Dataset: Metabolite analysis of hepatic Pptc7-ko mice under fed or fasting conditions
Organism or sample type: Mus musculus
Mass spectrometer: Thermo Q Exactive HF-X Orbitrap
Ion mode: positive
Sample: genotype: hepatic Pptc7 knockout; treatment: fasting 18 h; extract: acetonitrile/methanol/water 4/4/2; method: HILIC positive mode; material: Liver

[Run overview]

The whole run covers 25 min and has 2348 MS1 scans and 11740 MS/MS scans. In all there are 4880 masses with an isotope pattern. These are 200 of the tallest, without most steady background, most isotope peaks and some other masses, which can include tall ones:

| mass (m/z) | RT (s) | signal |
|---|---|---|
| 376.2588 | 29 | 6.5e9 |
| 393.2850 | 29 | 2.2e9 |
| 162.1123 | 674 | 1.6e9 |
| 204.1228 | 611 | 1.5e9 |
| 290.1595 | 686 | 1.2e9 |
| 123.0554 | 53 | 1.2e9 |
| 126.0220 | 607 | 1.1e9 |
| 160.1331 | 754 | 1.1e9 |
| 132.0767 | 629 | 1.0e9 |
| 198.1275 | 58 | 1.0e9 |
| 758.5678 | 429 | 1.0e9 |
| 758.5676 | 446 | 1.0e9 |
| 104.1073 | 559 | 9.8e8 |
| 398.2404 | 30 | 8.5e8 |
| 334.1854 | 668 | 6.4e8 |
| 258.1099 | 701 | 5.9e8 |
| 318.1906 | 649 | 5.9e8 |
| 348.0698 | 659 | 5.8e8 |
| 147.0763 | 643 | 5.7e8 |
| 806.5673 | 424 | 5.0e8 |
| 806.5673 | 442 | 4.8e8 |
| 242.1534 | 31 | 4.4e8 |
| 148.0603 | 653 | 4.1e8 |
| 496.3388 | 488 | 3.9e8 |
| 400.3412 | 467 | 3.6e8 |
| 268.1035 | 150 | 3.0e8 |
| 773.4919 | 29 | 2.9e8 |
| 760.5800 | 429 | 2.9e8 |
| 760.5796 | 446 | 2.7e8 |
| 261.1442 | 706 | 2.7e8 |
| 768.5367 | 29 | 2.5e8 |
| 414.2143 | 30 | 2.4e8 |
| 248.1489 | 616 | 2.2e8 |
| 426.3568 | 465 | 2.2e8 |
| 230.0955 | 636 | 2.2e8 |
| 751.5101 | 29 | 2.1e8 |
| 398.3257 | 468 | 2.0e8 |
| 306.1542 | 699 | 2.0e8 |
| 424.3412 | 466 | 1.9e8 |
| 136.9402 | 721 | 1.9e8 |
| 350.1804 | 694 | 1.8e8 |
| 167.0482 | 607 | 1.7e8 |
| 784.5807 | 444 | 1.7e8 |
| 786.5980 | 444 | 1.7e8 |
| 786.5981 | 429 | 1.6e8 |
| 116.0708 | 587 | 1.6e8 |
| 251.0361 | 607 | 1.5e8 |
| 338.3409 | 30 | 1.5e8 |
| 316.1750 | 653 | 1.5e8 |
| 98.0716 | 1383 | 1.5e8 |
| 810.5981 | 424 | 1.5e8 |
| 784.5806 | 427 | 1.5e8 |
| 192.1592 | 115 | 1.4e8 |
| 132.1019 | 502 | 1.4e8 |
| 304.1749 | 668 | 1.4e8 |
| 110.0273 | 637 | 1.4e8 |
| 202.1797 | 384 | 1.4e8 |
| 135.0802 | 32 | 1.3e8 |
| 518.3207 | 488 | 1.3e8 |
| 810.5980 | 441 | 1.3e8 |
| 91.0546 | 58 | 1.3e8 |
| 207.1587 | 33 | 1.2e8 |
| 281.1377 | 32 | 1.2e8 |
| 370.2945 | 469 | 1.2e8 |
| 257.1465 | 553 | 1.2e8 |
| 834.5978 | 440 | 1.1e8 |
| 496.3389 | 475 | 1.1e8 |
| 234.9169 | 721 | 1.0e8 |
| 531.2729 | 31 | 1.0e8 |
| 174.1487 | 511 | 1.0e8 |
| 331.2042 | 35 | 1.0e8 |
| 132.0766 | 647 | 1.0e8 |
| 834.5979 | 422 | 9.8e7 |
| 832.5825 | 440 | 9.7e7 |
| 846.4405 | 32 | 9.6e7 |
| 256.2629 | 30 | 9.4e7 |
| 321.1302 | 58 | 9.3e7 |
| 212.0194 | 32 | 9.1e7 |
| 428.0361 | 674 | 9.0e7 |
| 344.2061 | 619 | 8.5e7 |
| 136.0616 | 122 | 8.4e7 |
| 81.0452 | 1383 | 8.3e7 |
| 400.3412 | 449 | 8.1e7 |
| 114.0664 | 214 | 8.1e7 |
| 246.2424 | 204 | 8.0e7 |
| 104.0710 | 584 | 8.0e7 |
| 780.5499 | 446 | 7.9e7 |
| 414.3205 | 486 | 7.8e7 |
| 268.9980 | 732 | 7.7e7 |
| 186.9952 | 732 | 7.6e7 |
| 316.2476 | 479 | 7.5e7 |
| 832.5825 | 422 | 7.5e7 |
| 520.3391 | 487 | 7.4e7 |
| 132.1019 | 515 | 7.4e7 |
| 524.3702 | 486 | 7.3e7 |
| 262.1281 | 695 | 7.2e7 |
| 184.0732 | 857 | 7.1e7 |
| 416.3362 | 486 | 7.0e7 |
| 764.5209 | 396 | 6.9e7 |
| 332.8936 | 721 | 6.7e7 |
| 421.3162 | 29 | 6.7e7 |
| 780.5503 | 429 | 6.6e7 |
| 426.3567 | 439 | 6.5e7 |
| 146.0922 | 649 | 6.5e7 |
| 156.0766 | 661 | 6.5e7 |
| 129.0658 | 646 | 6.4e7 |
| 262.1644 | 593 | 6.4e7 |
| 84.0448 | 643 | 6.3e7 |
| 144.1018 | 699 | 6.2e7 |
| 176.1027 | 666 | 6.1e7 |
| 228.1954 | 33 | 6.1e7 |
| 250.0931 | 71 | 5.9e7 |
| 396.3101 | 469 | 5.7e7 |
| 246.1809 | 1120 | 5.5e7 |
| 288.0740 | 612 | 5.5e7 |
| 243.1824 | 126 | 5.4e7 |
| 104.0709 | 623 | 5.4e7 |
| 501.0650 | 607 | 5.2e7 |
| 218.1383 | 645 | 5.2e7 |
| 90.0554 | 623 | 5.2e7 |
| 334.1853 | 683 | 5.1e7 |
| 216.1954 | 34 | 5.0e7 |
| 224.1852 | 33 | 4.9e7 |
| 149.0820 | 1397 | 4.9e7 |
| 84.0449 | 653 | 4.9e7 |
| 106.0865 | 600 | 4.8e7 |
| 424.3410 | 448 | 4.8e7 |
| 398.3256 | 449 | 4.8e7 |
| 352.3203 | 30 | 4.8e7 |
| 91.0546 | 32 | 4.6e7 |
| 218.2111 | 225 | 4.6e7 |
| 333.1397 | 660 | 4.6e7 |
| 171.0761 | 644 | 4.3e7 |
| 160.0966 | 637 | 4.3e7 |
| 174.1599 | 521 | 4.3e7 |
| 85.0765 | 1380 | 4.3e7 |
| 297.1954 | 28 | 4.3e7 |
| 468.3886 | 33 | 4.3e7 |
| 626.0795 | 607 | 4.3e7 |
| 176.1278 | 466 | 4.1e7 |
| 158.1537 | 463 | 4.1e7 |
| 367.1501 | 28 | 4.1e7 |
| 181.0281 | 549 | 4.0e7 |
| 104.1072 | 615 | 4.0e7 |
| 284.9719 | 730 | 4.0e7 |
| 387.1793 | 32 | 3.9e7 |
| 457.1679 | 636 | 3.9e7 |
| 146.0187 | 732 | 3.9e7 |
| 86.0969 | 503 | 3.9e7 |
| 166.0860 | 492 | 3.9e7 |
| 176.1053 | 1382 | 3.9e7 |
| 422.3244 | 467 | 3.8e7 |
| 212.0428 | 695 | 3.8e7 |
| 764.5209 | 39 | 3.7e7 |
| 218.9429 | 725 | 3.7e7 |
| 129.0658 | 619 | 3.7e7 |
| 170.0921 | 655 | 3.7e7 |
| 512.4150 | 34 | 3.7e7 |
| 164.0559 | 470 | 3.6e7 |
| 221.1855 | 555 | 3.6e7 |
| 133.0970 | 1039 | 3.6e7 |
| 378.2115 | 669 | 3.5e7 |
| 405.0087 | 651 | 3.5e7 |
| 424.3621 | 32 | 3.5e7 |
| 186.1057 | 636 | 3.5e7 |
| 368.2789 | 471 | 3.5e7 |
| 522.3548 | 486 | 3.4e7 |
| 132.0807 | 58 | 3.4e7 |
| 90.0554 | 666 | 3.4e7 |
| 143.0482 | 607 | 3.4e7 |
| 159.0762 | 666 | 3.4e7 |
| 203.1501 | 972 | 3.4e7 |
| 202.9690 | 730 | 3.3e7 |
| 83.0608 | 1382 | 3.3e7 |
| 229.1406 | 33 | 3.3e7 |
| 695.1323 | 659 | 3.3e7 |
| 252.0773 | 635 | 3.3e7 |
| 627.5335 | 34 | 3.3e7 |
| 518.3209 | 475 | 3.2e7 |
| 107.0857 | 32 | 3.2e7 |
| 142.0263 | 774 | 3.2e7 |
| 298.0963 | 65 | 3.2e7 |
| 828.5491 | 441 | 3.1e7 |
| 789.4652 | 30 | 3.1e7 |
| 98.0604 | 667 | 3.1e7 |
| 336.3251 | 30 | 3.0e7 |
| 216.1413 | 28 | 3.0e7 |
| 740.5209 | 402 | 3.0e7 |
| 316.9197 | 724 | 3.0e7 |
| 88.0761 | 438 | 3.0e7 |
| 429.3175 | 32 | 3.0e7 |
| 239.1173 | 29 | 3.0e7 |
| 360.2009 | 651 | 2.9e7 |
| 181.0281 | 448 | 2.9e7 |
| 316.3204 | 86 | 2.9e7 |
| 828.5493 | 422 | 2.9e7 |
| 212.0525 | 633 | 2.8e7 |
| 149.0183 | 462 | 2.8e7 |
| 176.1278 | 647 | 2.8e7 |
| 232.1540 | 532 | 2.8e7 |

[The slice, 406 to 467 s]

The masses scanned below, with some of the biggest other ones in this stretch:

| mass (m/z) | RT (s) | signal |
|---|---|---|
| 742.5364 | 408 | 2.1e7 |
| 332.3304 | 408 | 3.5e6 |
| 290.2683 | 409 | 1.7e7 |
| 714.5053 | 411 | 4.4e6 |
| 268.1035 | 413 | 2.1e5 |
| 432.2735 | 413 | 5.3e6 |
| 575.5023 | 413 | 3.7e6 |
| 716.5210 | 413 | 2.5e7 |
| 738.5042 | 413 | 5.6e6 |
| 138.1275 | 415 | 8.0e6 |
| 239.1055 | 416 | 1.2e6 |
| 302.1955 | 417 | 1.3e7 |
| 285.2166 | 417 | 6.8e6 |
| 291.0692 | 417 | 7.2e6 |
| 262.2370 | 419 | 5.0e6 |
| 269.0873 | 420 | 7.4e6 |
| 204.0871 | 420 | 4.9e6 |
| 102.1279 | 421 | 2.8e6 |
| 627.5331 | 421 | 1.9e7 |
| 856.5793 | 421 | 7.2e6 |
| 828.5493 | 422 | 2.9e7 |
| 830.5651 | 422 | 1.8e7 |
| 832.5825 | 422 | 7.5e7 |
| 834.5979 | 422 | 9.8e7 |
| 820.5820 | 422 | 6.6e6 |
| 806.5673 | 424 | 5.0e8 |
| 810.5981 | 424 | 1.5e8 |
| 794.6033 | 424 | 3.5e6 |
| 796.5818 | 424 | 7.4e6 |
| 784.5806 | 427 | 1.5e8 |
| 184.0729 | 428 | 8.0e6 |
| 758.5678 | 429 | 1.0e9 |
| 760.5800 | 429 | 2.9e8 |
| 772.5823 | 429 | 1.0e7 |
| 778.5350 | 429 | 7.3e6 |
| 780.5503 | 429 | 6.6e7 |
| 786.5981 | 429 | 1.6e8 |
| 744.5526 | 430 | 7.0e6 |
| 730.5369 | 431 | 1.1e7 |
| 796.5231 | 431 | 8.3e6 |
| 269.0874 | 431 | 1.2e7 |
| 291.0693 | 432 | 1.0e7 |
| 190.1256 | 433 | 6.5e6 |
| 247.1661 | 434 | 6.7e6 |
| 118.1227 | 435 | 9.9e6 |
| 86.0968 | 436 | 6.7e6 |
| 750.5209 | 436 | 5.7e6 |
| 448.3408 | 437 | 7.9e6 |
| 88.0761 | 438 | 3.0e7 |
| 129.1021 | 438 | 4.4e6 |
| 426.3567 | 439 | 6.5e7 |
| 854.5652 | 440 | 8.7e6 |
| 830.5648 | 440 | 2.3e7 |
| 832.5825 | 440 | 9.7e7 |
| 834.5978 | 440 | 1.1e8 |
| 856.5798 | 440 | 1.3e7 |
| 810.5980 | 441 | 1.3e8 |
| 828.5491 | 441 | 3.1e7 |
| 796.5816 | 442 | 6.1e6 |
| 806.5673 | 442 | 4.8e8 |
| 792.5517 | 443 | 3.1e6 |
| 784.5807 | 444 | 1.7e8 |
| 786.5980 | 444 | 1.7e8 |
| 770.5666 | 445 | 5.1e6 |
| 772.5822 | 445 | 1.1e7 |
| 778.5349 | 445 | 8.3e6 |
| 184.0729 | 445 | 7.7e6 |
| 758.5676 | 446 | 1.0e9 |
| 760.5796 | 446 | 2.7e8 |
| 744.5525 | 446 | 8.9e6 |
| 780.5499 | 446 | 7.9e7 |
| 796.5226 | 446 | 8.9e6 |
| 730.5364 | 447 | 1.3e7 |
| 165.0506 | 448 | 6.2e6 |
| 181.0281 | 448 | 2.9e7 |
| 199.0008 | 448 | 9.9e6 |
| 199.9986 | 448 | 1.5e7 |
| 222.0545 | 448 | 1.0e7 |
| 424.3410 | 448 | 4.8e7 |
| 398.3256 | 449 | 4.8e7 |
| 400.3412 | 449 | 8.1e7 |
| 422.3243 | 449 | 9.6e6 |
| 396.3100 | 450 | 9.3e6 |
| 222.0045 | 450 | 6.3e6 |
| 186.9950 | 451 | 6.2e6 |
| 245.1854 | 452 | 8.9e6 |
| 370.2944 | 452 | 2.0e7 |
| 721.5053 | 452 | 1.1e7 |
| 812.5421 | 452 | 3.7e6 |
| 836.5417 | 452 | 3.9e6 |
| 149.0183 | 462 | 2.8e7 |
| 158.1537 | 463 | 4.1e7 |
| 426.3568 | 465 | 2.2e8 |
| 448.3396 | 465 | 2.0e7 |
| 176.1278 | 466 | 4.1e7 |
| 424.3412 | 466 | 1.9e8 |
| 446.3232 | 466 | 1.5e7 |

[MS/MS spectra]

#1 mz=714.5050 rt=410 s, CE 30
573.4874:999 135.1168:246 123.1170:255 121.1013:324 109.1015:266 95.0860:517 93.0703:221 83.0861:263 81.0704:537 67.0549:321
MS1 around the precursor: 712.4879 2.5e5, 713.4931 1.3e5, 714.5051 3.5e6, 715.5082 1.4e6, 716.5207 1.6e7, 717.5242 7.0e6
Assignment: Level 3: PE 34:3 | C39H72NO8P | [M+H]+. Only the total of carbons and double bonds is known.
Peak assignments: 573.4874 C37H65O4+; 135.1168 C10H15+; 123.1170 C9H15+; 121.1013 C9H13+; 109.1015 C8H13+; 95.0860 C7H11+; 93.0703 C7H9+; 83.0861 C6H11+; 81.0704 C6H9+; 67.0549 C5H7+

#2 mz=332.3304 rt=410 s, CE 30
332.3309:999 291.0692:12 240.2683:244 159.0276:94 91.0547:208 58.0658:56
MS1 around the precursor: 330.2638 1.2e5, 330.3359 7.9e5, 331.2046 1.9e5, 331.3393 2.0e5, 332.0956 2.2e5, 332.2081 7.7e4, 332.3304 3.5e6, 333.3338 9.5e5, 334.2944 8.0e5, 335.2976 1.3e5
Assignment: Tentatively Benzyl-dimethyl-tetradecylammonium, CCCCCCCCCCCCCC[N+](C)(C)Cc1ccccc1 or a related isomer (C23H42N, [M]+).
Peak assignments: 332.3309 precursor; 240.2683 C16H34N+ (loss of C7H8); 91.0547 C7H7+; 58.0658 C3H8N+

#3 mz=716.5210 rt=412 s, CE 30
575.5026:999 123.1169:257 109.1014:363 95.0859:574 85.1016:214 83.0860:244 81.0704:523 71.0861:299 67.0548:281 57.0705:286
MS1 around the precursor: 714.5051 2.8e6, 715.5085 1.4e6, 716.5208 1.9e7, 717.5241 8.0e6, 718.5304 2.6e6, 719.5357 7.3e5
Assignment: Level 3: PE 34:2 | C39H74NO8P | [M+H]+. Only the total of carbons and double bonds is known.
Peak assignments: 575.5026 C37H67O4+; 123.1169 C9H15+; 109.1014 C8H13+; 95.0859 C7H11+; 85.1016 C6H13+; 83.0860 C6H11+; 81.0704 C6H9+; 71.0861 C5H11+; 67.0548 C5H7+; 57.0705 C4H9+

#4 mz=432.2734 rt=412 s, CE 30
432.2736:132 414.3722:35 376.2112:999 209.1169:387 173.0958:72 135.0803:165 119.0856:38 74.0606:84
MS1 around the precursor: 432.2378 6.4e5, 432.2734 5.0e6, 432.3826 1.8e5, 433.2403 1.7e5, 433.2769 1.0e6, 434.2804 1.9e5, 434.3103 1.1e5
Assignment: Composition C25H38NO5+; not identified further.
Peak assignments: 432.2736 precursor; 376.2112 C21H30NO5+ (loss of C4H8); 209.1169 C12H17O3+; 173.0958 C12H13O+; 135.0803 C9H11O+; 74.0606 C3H8NO+

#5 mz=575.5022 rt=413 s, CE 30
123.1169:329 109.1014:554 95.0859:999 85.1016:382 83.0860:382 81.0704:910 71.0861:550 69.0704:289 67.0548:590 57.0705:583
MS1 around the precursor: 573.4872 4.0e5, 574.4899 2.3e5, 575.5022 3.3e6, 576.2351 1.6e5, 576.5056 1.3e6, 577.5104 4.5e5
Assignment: Appears at about the same time as scan 3, whose fragments include this mass, so it may be a piece formed before the scan. Without that clue: Composition C37H67O4+; not identified further.
Peak assignments: 123.1169 C9H15+; 109.1014 C8H13+; 95.0859 C7H11+; 85.1016 C6H13+; 83.0860 C6H11+; 81.0704 C6H9+; 71.0861 C5H11+; 69.0704 C5H9+; 67.0548 C5H7+; 57.0705 C4H9+

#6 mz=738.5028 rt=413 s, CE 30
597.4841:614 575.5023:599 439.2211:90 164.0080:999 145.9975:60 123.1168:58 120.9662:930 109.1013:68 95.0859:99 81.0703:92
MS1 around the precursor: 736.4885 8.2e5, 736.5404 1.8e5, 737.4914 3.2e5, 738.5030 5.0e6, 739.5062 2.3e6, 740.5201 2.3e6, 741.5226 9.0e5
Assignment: Appears at about the same time as scan 3, and together they fit one molecule, C39H74NO8P, as [M+H]+ there and [M+Na]+ here. The ion is then C39H74NNaO8P+.
Peak assignments: 597.4841 C37H66NaO4+; 439.2211 C21H37NaO6P+; 164.0080 C2H8NNaO4P+; 145.9975 C2H6NNaO3P+; 123.1168 C9H15+; 109.1013 C8H13+; 95.0859 C7H11+; 81.0703 C6H9+

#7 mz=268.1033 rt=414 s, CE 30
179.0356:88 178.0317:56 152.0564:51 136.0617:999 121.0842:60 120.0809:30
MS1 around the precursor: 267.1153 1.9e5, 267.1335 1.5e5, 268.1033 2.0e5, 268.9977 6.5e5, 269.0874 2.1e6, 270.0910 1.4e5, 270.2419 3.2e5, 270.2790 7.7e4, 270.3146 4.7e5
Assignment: Tentatively Adenosine, Nc1ncnc2c1ncn2C1OC(CO)C(O)C1O or a related isomer (C10H13N5O4, [M+H]+).
Peak assignments: 152.0564 C5H6N5O+; 136.0617 C5H6N5+
Ranked candidates for C10H13N5O4 [M+H]+: Adenosine, Nc1ncnc2c1ncn2C1OC(CO)C(O)C1O, p=0.38; something else, p=0.62

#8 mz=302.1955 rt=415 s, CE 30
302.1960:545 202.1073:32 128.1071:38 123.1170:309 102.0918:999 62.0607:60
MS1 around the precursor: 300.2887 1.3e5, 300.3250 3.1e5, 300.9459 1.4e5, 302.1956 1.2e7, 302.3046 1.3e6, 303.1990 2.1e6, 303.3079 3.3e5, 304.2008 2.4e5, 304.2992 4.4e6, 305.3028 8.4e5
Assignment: [M+H]+ of C15H27NO5; best candidate, uncertain: CC1(C)CC(OC(=O)CCC(=O)O)CC(C)(C)N1CCO.
Peak assignments: 302.1960 precursor; 123.1170 C9H15+; 102.0918 C5H12NO+; 62.0607 C2H8NO+
Ranked candidates for C15H27NO5 [M+H]+: CC1(C)CC(OC(=O)CCC(=O)O)CC(C)(C)N1CCO, p=0.65; CC1(C)CC(O)CC(C)(C)N1CCOC(=O)CCC(=O)O, p=0.05; CCON1C(C)(C)CC(OC(=O)CCC(=O)O)CC1(C)C, p=0.04; CC(O)N1C(C)(C)CC(OC(=O)CCC(=O)O)CC1(C)C, p=0.03; something else, p=0.23

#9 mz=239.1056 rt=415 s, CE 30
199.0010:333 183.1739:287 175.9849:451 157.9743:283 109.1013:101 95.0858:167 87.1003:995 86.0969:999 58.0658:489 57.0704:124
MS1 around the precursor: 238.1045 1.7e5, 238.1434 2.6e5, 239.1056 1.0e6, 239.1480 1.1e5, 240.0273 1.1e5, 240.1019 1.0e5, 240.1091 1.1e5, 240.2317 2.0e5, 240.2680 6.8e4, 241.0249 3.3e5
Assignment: Tentative composition C8H19N2O4S+. This spectrum alone may not be enough to confirm it. Some main peaks are unassigned, so the spectrum may be mixed.

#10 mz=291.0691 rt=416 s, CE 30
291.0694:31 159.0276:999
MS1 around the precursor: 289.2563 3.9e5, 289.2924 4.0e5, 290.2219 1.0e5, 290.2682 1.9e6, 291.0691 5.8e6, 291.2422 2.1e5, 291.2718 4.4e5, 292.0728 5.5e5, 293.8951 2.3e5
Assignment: C10H12N4NaO5+; most likely C10H12N4O5 as [M+Na]+. No structure assigned. A better scan would help confirm this.
Peak assignments: 291.0694 precursor; 159.0276 C5H4N4NaO+
Ranked candidates for C10H12N4O5 [M+Na]+: Inosine, O=c1nc[nH]c2c1ncn2C1OC(CO)C(O)C1O, p=0.28; something else, p=0.72

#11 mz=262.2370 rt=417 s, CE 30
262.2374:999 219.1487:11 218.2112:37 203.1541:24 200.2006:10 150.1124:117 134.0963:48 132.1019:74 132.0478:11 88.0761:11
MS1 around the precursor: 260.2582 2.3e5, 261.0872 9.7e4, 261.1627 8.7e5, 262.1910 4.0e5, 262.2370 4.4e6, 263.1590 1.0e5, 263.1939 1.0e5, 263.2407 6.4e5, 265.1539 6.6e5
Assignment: Composition C14H32NO3+; not identified further.
Peak assignments: 262.2374 precursor; 218.2112 C12H28NO2+ (loss of C2H4O); 200.2006 C12H26NO+ (loss of C2H6O2); 150.1124 C6H16NO3+; 132.1019 C6H14NO2+; 88.0761 C4H10NO+

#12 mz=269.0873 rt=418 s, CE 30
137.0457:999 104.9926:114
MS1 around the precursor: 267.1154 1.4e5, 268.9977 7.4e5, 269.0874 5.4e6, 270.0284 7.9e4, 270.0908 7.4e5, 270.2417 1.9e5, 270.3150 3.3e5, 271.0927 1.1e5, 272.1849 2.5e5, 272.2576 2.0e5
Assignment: Likely Inosine, O=c1nc[nH]c2c1ncn2C1OC(CO)C(O)C1O (C10H12N4O5, [M+H]+).
Peak assignments: 137.0457 C5H5N4O+ (*n1cnc2c(=O)nc[nH]c21)
Ranked candidates for C10H12N4O5 [M+H]+: Inosine, O=c1nc[nH]c2c1ncn2C1OC(CO)C(O)C1O, p=0.74; Allopurinol riboside, OCC1OC(n2ncc3c(O)ncnc32)C(O)C1O, p=0.08; something else, p=0.18

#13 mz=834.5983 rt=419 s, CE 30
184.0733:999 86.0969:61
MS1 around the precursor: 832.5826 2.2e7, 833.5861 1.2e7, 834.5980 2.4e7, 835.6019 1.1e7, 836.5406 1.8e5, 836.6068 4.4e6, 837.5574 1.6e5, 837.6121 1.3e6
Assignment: Level 3: PC 40:6 | C48H84NO8P | [M+H]+.
Peak assignments: 184.0733 C5H15NO4P+; 86.0969 C5H12N+

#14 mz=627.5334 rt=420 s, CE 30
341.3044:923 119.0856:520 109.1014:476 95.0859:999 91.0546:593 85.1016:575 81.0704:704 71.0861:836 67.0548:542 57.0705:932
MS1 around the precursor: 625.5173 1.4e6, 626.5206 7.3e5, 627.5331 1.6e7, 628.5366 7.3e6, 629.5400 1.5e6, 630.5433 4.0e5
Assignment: Tentative composition C41H71O4+.
Peak assignments: 341.3044 C21H41O3+; 119.0856 C9H11+; 109.1014 C8H13+; 95.0859 C7H11+; 91.0546 C7H7+; 85.1016 C6H13+; 81.0704 C6H9+; 71.0861 C5H11+; 67.0548 C5H7+; 57.0705 C4H9+

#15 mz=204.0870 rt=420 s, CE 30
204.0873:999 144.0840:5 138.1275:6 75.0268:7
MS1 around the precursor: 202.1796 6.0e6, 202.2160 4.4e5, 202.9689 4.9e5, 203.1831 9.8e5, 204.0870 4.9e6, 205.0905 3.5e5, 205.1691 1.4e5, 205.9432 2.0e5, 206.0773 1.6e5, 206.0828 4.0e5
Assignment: Composition C9H18NS2+; not identified further.
Peak assignments: 204.0873 precursor; 144.0840 C7H14NS+ (loss of C2H4S); 138.1275 C9H16N+ (loss of H2S2); 75.0268 C3H7S+
Ranked candidates for C9H17NS2 [M+H]+: CC1SC(C)N2CCCCC2S1, p=0.14; something else, p=0.86

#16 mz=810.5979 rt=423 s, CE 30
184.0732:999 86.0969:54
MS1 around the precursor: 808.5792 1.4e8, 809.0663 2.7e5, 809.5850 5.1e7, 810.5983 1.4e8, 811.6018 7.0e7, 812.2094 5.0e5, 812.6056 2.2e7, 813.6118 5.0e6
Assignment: PC 38:4, C46H84NO8P, [M+H]+; phosphatidylcholine by its class-specific fragments.
Peak assignments: 184.0732 C5H15NO4P+; 86.0969 C5H12N+

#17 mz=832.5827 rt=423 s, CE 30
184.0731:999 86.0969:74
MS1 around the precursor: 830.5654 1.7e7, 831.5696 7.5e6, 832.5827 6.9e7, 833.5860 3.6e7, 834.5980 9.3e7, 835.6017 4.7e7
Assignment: Comes out with scan 16, and together they fit one molecule, C46H84NO8P, as [M+H]+ there and [M+Na]+ here. That would make the ion C46H84NNaO8P+.
Peak assignments: 86.0969 C5H12N+

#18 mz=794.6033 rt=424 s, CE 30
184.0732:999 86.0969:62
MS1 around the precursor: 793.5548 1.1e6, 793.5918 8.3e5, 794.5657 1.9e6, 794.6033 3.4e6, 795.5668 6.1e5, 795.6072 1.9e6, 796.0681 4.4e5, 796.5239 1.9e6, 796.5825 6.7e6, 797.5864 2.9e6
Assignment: Level 3: PC O-38:5 | C46H84NO7P | [M+H]+.
Peak assignments: 184.0732 C5H15NO4P+; 86.0969 C5H12N+

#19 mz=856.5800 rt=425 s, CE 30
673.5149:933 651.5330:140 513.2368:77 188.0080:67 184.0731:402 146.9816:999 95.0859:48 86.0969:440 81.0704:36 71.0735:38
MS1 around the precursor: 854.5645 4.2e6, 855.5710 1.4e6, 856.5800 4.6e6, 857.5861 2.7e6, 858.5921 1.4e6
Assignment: Comes out with scan 13, and the two masses fit one molecule, C48H84NO8P, as [M+H]+ there and [M+Na]+ here. That would make the ion C48H84NNaO8P+.
Peak assignments: 673.5149 C36H75NaO7P+; 513.2368 C27H39NaO6P+; 188.0080 C4H8NNaO4P+; 146.9816 C2H5NaO4P+; 95.0859 C7H11+; 86.0969 C5H12N+

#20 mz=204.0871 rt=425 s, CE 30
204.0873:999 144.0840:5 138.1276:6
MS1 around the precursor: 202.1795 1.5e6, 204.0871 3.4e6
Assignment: Tentative composition C9H18NS2+.
Peak assignments: 204.0873 precursor; 144.0840 C7H14NS+ (loss of C2H4S); 138.1276 C9H16N+ (loss of H2S2)
Ranked candidates for C9H17NS2 [M+H]+: CC1SC(C)N2CCCCC2S1, p=0.25; something else, p=0.75

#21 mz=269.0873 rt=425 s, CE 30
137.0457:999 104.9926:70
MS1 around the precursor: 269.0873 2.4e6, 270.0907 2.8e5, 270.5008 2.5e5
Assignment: Likely Inosine, O=c1nc[nH]c2c1ncn2C1OC(CO)C(O)C1O (C10H12N4O5, [M+H]+).
Peak assignments: 137.0457 C5H5N4O+ (*n1cnc2c(=O)nc[nH]c21)
Ranked candidates for C10H12N4O5 [M+H]+: Inosine, O=c1nc[nH]c2c1ncn2C1OC(CO)C(O)C1O, p=0.74; Allopurinol riboside, OCC1OC(n2ncc3c(O)ncnc32)C(O)C1O, p=0.08; something else, p=0.18

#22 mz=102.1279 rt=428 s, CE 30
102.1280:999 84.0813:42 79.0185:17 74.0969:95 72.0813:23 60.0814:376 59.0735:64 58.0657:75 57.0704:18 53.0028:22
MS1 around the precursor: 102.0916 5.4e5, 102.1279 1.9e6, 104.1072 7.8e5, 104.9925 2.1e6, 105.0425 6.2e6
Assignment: Composition C6H16N+; not identified further.
Peak assignments: 102.1280 precursor; 74.0969 C4H12N+ (loss of C2H4); 72.0813 C4H10N+ (loss of C2H6); 60.0814 C3H10N+ (loss of C3H6); 58.0657 C3H8N+ (loss of C3H8); 57.0704 C4H9+ (loss of C2H7N)

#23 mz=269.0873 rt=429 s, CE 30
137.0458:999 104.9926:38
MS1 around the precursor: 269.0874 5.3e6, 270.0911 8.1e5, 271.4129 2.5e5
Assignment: Likely Inosine, O=c1nc[nH]c2c1ncn2C1OC(CO)C(O)C1O (C10H12N4O5, [M+H]+).
Peak assignments: 137.0458 C5H5N4O+ (*n1cnc2c(=O)nc[nH]c21)
Ranked candidates for C10H12N4O5 [M+H]+: Inosine, O=c1nc[nH]c2c1ncn2C1OC(CO)C(O)C1O, p=0.74; Allopurinol riboside, OCC1OC(n2ncc3c(O)ncnc32)C(O)C1O, p=0.08; something else, p=0.18

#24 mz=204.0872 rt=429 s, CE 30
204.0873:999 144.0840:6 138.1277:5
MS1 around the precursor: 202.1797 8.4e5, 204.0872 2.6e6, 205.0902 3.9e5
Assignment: Tentative composition C9H18NS2+.
Peak assignments: 204.0873 precursor; 144.0840 C7H14NS+ (loss of C2H4S); 138.1277 C9H16N+ (loss of H2S2)
Ranked candidates for C9H17NS2 [M+H]+: CC1SC(C)N2CCCCC2S1, p=0.25; something else, p=0.75

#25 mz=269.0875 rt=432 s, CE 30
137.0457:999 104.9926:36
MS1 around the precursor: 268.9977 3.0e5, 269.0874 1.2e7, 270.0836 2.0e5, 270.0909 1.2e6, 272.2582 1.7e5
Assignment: Likely Inosine, O=c1nc[nH]c2c1ncn2C1OC(CO)C(O)C1O (C10H12N4O5, [M+H]+).
Peak assignments: 137.0457 C5H5N4O+ (*n1cnc2c(=O)nc[nH]c21)
Ranked candidates for C10H12N4O5 [M+H]+: Inosine, O=c1nc[nH]c2c1ncn2C1OC(CO)C(O)C1O, p=0.74; Allopurinol riboside, OCC1OC(n2ncc3c(O)ncnc32)C(O)C1O, p=0.08; something else, p=0.18

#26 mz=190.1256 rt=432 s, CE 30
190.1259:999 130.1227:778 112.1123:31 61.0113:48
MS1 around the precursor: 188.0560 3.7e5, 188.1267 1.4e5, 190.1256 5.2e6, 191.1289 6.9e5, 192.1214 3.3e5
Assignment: C9H20NOS+; most likely C9H19NOS as [M+H]+. No structure assigned.
Peak assignments: 190.1259 precursor; 130.1227 C7H16NO+ (loss of C2H4S); 112.1123 C7H14N+ (loss of C2H6OS); 61.0113 C2H5S+
Ranked candidates for C9H19NOS [M+H]+: N-(2-sulfanylethyl)heptanamide, CCCCCCC(=O)NCCS, p=0.05; CC(=O)CCCCCNCCS (in silico), p=0.05; something else, p=0.90

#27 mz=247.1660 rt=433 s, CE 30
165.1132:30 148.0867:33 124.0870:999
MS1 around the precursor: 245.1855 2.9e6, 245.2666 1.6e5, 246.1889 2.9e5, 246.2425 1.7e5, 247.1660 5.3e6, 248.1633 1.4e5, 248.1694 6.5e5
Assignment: Tentative composition C12H19N6+.
Peak assignments: 124.0870 C6H10N3+

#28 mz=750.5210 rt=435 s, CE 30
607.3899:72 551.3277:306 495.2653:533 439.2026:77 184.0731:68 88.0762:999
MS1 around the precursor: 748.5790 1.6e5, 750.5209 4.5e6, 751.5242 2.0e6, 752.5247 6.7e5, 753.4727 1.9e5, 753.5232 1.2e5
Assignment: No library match. Formula candidates: C46H73NO5P+, score 0.31. Low-mass fragments fit 88.0762 C4H10NO+.

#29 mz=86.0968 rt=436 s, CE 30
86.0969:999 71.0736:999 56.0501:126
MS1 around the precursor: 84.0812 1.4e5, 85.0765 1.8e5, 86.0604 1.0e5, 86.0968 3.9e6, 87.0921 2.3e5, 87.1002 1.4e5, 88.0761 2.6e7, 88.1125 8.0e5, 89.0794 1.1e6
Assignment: Tentative composition C5H12N+.
Peak assignments: 86.0969 precursor; 56.0501 C3H6N+ (loss of C2H6)
Ranked candidates: n,n,n-trimethylethenaminium, C=C[N+](C)(C)C as [M]+, p=0.17; diethyl(methanidylidene)azanium, [CH-]=[N+](CC)CC as [M+H]+, p=0.07; N-ethenyl-N-methylethanamine, C=CN(C)CC as [M+H]+, p=0.03; something else, p=0.73

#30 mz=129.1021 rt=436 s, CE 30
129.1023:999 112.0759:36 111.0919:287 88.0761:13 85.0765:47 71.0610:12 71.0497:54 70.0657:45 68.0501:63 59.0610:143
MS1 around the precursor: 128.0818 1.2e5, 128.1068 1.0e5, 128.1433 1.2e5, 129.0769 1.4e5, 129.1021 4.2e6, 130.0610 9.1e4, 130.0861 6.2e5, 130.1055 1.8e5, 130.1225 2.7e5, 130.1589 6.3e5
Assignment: C6H13N2O+; most likely C6H12N2O as [M+H]+. No structure assigned.
Peak assignments: 129.1023 precursor; 112.0759 C6H10NO+ (loss of NH3); 111.0919 C6H11N2+ (loss of H2O); 88.0761 C4H10NO+ (loss of C2H3N); 85.0765 C4H9N2+ (loss of C2H4O); 71.0610 C3H7N2+ (loss of C3H6O); 71.0497 C4H7O+ (loss of C2H6N2); 70.0657 C4H8N+ (loss of C2H5NO); 68.0501 C4H6N+ (loss of C2H7NO); 59.0610 C2H7N2+ (loss of C4H6O)

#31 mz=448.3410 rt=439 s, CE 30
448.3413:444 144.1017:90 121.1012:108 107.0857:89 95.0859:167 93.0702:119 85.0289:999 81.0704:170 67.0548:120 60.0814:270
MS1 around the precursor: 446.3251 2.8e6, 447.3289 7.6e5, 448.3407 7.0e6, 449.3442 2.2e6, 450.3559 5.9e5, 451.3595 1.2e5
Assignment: Composition C27H46NO4+; not identified further.
Peak assignments: 448.3413 precursor; 144.1017 C7H14NO2+; 121.1012 C9H13+; 107.0857 C8H11+; 95.0859 C7H11+; 93.0702 C7H9+; 85.0289 C4H5O2+; 81.0704 C6H9+; 67.0548 C5H7+; 60.0814 C3H10N+

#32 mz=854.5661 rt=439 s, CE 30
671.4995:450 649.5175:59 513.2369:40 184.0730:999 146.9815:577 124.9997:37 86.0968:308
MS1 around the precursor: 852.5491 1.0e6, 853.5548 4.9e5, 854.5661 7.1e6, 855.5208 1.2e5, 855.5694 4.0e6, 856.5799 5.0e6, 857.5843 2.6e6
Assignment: Composition C48H82NNaO8P+; not identified further. This ion alone may not settle the call.
Peak assignments: 513.2369 C27H39NaO6P+; 146.9815 C2H5NaO4P+; 86.0968 C5H12N+

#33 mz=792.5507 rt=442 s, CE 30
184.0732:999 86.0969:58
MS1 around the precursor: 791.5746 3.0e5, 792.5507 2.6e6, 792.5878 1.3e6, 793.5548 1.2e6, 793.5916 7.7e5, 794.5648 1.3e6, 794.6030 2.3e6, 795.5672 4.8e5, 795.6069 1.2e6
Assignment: Tentative composition C45H79NO8P+.
Peak assignments: 184.0732 C5H15NO4P+; 86.0969 C5H12N+

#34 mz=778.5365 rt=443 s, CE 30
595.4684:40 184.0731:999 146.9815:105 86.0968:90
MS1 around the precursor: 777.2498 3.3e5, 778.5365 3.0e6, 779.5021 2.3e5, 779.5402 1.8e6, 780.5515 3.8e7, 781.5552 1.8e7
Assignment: Composition C42H78NNaO8P+; not identified further. This ion alone may not settle the call.
Peak assignments: 146.9815 C2H5NaO4P+; 86.0968 C5H12N+

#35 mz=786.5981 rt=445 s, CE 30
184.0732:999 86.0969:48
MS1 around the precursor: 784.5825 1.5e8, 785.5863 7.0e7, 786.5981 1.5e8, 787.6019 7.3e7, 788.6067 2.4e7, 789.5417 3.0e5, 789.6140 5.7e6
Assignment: Composition C44H85NO8P+; not identified further.
Peak assignments: 184.0732 C5H15NO4P+; 86.0969 C5H12N+

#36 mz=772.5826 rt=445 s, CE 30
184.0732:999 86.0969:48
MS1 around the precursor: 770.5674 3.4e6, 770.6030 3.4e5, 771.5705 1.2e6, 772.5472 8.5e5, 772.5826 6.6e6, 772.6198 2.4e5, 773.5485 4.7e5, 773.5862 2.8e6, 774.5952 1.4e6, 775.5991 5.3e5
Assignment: Composition C43H83NO8P+; not identified further.
Peak assignments: 184.0732 C5H15NO4P+; 86.0969 C5H12N+

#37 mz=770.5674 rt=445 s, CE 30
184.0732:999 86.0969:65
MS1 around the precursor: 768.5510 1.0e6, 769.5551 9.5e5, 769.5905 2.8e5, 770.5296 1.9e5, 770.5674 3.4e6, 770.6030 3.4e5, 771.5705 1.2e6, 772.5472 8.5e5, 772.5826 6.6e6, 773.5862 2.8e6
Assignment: C43H81NO8P+; most likely C43H80NO8P as [M+H]+. No structure assigned. Class: Glycerophospholipids.
Peak assignments: 184.0732 C5H15NO4P+; 86.0969 C5H12N+

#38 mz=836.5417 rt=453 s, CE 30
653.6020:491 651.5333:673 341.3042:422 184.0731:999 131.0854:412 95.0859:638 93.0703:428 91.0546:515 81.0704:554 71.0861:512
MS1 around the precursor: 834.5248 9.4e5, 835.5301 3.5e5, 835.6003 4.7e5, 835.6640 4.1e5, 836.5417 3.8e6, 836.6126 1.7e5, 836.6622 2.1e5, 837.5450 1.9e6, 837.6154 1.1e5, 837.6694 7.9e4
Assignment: C46H79NO10P+; most likely C46H78NO10P as [M+H]+. No structure assigned.
Peak assignments: 341.3042 C21H41O3+; 184.0731 C5H15NO4P+; 131.0854 C10H11+; 95.0859 C7H11+; 93.0703 C7H9+; 91.0546 C7H7+; 81.0704 C6H9+; 71.0861 C5H11+

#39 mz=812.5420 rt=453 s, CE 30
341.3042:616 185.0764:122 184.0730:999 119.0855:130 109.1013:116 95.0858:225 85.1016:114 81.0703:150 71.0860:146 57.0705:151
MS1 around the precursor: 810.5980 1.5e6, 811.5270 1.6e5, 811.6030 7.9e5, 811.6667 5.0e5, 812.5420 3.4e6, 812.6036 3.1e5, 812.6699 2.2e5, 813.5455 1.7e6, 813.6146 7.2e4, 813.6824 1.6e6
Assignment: C44H79NO10P+; most likely C44H78NO10P as [M+H]+. No structure assigned. Class: Glycerophospholipids.
Peak assignments: 341.3042 C21H41O3+; 184.0730 C5H15NO4P+; 119.0855 C9H11+; 109.1013 C8H13+; 95.0858 C7H11+; 85.1016 C6H13+; 81.0703 C6H9+; 71.0860 C5H11+; 57.0705 C4H9+

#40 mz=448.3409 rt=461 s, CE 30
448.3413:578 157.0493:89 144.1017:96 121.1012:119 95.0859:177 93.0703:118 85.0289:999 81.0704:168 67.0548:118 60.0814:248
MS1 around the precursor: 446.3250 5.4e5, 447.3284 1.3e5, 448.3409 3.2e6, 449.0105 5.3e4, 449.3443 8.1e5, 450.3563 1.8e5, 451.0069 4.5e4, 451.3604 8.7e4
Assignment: Composition C27H46NO4+; not identified further.
Peak assignments: 448.3413 precursor; 157.0493 C7H9O4+; 144.1017 C7H14NO2+; 121.1012 C9H13+; 95.0859 C7H11+; 93.0703 C7H9+; 85.0289 C4H5O2+; 81.0704 C6H9+; 67.0548 C5H7+; 60.0814 C3H10N+

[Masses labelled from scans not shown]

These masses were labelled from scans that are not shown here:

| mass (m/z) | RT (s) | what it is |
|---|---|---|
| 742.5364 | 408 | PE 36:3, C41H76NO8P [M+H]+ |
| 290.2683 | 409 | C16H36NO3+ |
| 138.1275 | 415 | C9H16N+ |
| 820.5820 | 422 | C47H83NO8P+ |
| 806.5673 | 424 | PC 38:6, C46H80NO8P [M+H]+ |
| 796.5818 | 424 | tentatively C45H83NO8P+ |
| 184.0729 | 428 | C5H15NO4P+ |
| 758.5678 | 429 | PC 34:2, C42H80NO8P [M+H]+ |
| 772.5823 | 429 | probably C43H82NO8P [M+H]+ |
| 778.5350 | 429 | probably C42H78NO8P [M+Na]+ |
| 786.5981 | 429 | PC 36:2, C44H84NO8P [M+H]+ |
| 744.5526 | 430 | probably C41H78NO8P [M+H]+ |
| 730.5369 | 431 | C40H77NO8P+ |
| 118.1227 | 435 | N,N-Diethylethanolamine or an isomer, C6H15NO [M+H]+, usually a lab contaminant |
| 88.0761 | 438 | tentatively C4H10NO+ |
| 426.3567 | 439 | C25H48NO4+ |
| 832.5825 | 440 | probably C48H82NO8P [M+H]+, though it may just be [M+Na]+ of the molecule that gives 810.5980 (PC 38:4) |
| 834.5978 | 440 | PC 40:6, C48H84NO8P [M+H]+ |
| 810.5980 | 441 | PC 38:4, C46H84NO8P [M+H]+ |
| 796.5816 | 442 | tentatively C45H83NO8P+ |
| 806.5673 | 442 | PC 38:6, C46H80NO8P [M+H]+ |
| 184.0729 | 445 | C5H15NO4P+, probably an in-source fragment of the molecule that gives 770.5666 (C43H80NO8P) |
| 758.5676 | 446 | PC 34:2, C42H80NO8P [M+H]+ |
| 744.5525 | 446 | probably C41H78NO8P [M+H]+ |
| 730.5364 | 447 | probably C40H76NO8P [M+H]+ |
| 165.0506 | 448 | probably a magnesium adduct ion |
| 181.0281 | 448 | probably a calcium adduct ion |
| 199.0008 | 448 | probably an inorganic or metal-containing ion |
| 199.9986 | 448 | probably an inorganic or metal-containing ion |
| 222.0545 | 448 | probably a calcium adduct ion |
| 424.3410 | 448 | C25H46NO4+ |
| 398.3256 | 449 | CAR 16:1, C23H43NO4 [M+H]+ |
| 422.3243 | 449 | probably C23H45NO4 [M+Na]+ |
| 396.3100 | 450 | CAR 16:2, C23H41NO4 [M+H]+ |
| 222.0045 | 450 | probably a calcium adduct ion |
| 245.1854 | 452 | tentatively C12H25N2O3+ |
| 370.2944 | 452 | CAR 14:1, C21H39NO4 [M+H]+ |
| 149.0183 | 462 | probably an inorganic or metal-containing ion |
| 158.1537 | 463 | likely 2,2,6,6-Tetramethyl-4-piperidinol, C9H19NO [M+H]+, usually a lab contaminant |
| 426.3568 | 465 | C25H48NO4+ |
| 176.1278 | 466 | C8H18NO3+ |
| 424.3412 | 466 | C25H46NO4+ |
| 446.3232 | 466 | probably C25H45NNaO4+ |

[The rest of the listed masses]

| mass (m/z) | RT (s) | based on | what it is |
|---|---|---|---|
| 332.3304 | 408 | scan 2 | tentatively Benzyl-dimethyl-tetradecylammonium or an isomer, C23H42N [M]+, usually a lab contaminant |
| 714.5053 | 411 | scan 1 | PE 34:3, C39H72NO8P [M+H]+ |
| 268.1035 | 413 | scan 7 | tentatively Adenosine or an isomer, C10H13N5O4 [M+H]+ |
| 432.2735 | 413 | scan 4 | C25H38NO5+ |
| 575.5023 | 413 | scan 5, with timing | C37H67O4+, probably an in-source fragment of the molecule that gives 716.5210 (PE 34:2) |
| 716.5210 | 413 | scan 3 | PE 34:2, C39H74NO8P [M+H]+ |
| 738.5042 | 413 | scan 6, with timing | probably [M+Na]+ of the molecule that gives 716.5210 (PE 34:2) |
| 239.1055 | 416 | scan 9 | tentatively C8H19N2O4S+ (the spectrum may be mixed) |
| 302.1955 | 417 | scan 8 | tentatively CC1(C)CC(OC(=O)CCC(=O)O)CC(C)(C)N1CCO, C15H27NO5 [M+H]+, usually a lab contaminant |
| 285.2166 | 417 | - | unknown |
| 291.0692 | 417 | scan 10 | probably C10H12N4O5 [M+Na]+ |
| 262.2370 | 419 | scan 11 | C14H32NO3+ |
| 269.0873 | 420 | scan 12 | likely Inosine, C10H12N4O5 [M+H]+ |
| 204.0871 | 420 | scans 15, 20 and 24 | C9H18NS2+ |
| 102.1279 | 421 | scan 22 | C6H16N+ |
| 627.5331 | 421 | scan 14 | tentatively C41H71O4+ |
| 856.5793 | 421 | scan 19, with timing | probably [M+Na]+ of the molecule that gives 834.5979 (PC 40:6) |
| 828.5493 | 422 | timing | probably [M+Na]+ of the molecule that gives 806.5673 (PC 38:6) |
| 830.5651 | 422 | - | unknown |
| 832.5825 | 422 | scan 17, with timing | probably [M+Na]+ of the molecule that gives 810.5981 (PC 38:4) |
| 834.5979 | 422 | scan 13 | PC 40:6, C48H84NO8P [M+H]+ |
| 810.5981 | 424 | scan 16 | PC 38:4, C46H84NO8P [M+H]+ |
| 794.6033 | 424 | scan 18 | PC O-38:5, C46H84NO7P [M+H]+ |
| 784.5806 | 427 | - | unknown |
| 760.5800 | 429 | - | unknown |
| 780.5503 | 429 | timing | probably [M+Na]+ of the molecule that gives 758.5678 (PC 34:2) |
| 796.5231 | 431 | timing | probably [M+K]+ of the molecule that gives 758.5678 (PC 34:2) |
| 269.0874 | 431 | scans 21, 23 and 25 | likely Inosine, C10H12N4O5 [M+H]+ |
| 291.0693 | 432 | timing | probably [M+Na]+ of the molecule that gives 269.0874 (likely Inosine) |
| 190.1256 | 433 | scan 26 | probably C9H19NOS [M+H]+ |
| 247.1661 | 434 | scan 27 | tentatively C12H19N6+ |
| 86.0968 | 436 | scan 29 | tentatively C5H12N+ |
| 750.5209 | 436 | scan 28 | unknown |
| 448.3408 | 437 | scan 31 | C27H46NO4+ |
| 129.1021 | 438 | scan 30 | probably C6H12N2O [M+H]+ |
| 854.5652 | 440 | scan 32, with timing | probably C48H82NNaO8P+, though it may just be [M+2Na-H]+ of the molecule that gives 810.5980 (PC 38:4) |
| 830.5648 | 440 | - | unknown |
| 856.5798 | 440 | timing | probably [M+Na]+ of the molecule that gives 834.5978 (PC 40:6) |
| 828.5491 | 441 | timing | probably [M+Na]+ of the molecule that gives 806.5673 (PC 38:6) |
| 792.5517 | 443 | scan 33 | tentatively C45H79NO8P+ |
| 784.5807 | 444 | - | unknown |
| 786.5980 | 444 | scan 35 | C44H85NO8P+ |
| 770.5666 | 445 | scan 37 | probably C43H80NO8P [M+H]+ |
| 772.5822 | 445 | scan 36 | C43H83NO8P+ |
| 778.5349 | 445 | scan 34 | probably C42H78NNaO8P+ |
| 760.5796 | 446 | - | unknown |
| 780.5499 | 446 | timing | probably [M+Na]+ of the molecule that gives 758.5676 (PC 34:2) |
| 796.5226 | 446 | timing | probably [M+K]+ of the molecule that gives 758.5676 (PC 34:2) |
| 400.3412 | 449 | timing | probably [M+H]+ of the molecule that gives 422.3243 (C23H45NO4) |
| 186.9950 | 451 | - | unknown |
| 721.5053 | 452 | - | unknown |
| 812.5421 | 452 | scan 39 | probably C44H78NO10P [M+H]+ |
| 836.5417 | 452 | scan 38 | probably C46H78NO10P [M+H]+ |
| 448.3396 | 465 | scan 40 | C27H46NO4+ |

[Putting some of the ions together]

- At 413 s, 3 masses probably come from one molecule, PE 34:2 (C39H74NO8P): 716.5210 [M+H]+, 738.5042 [M+Na]+ and 575.5023 fragment.
- At 422 s, 2 masses probably come from one molecule, PC 40:6 (C48H84NO8P): 834.5979 [M+H]+ and 856.5793 [M+Na]+.
- At 424 s, 2 masses probably come from one molecule, PC 38:4 (C46H84NO8P): 810.5981 [M+H]+ and 832.5825 [M+Na]+.
- At 424 s, 2 masses probably come from one molecule, PC 38:6 (C46H80NO8P): 806.5673 [M+H]+ and 828.5493 [M+Na]+.
- At 429 s, 3 masses probably come from one molecule, PC 34:2 (C42H80NO8P): 758.5678 [M+H]+, 780.5503 [M+Na]+ and 796.5231 [M+K]+.
- At 431 s, 2 masses probably come from one molecule, likely Inosine (C10H12N4O5): 269.0874 [M+H]+ and 291.0693 [M+Na]+.
- At 440 s, 2 masses probably come from one molecule, PC 40:6 (C48H84NO8P): 834.5978 [M+H]+ and 856.5798 [M+Na]+.
- At 442 s, 2 masses probably come from one molecule, PC 38:6 (C46H80NO8P): 806.5673 [M+H]+ and 828.5491 [M+Na]+.
- At 445 s, 2 masses probably come from one molecule, C43H80NO8P: 770.5666 [M+H]+ and 184.0729 fragment.
- At 446 s, 3 masses probably come from one molecule, PC 34:2 (C42H80NO8P): 758.5676 [M+H]+, 780.5499 [M+Na]+ and 796.5226 [M+K]+.
- At 449 s, 2 masses probably come from one molecule, C23H45NO4: 422.3243 [M+Na]+ and 400.3412 [M+H]+.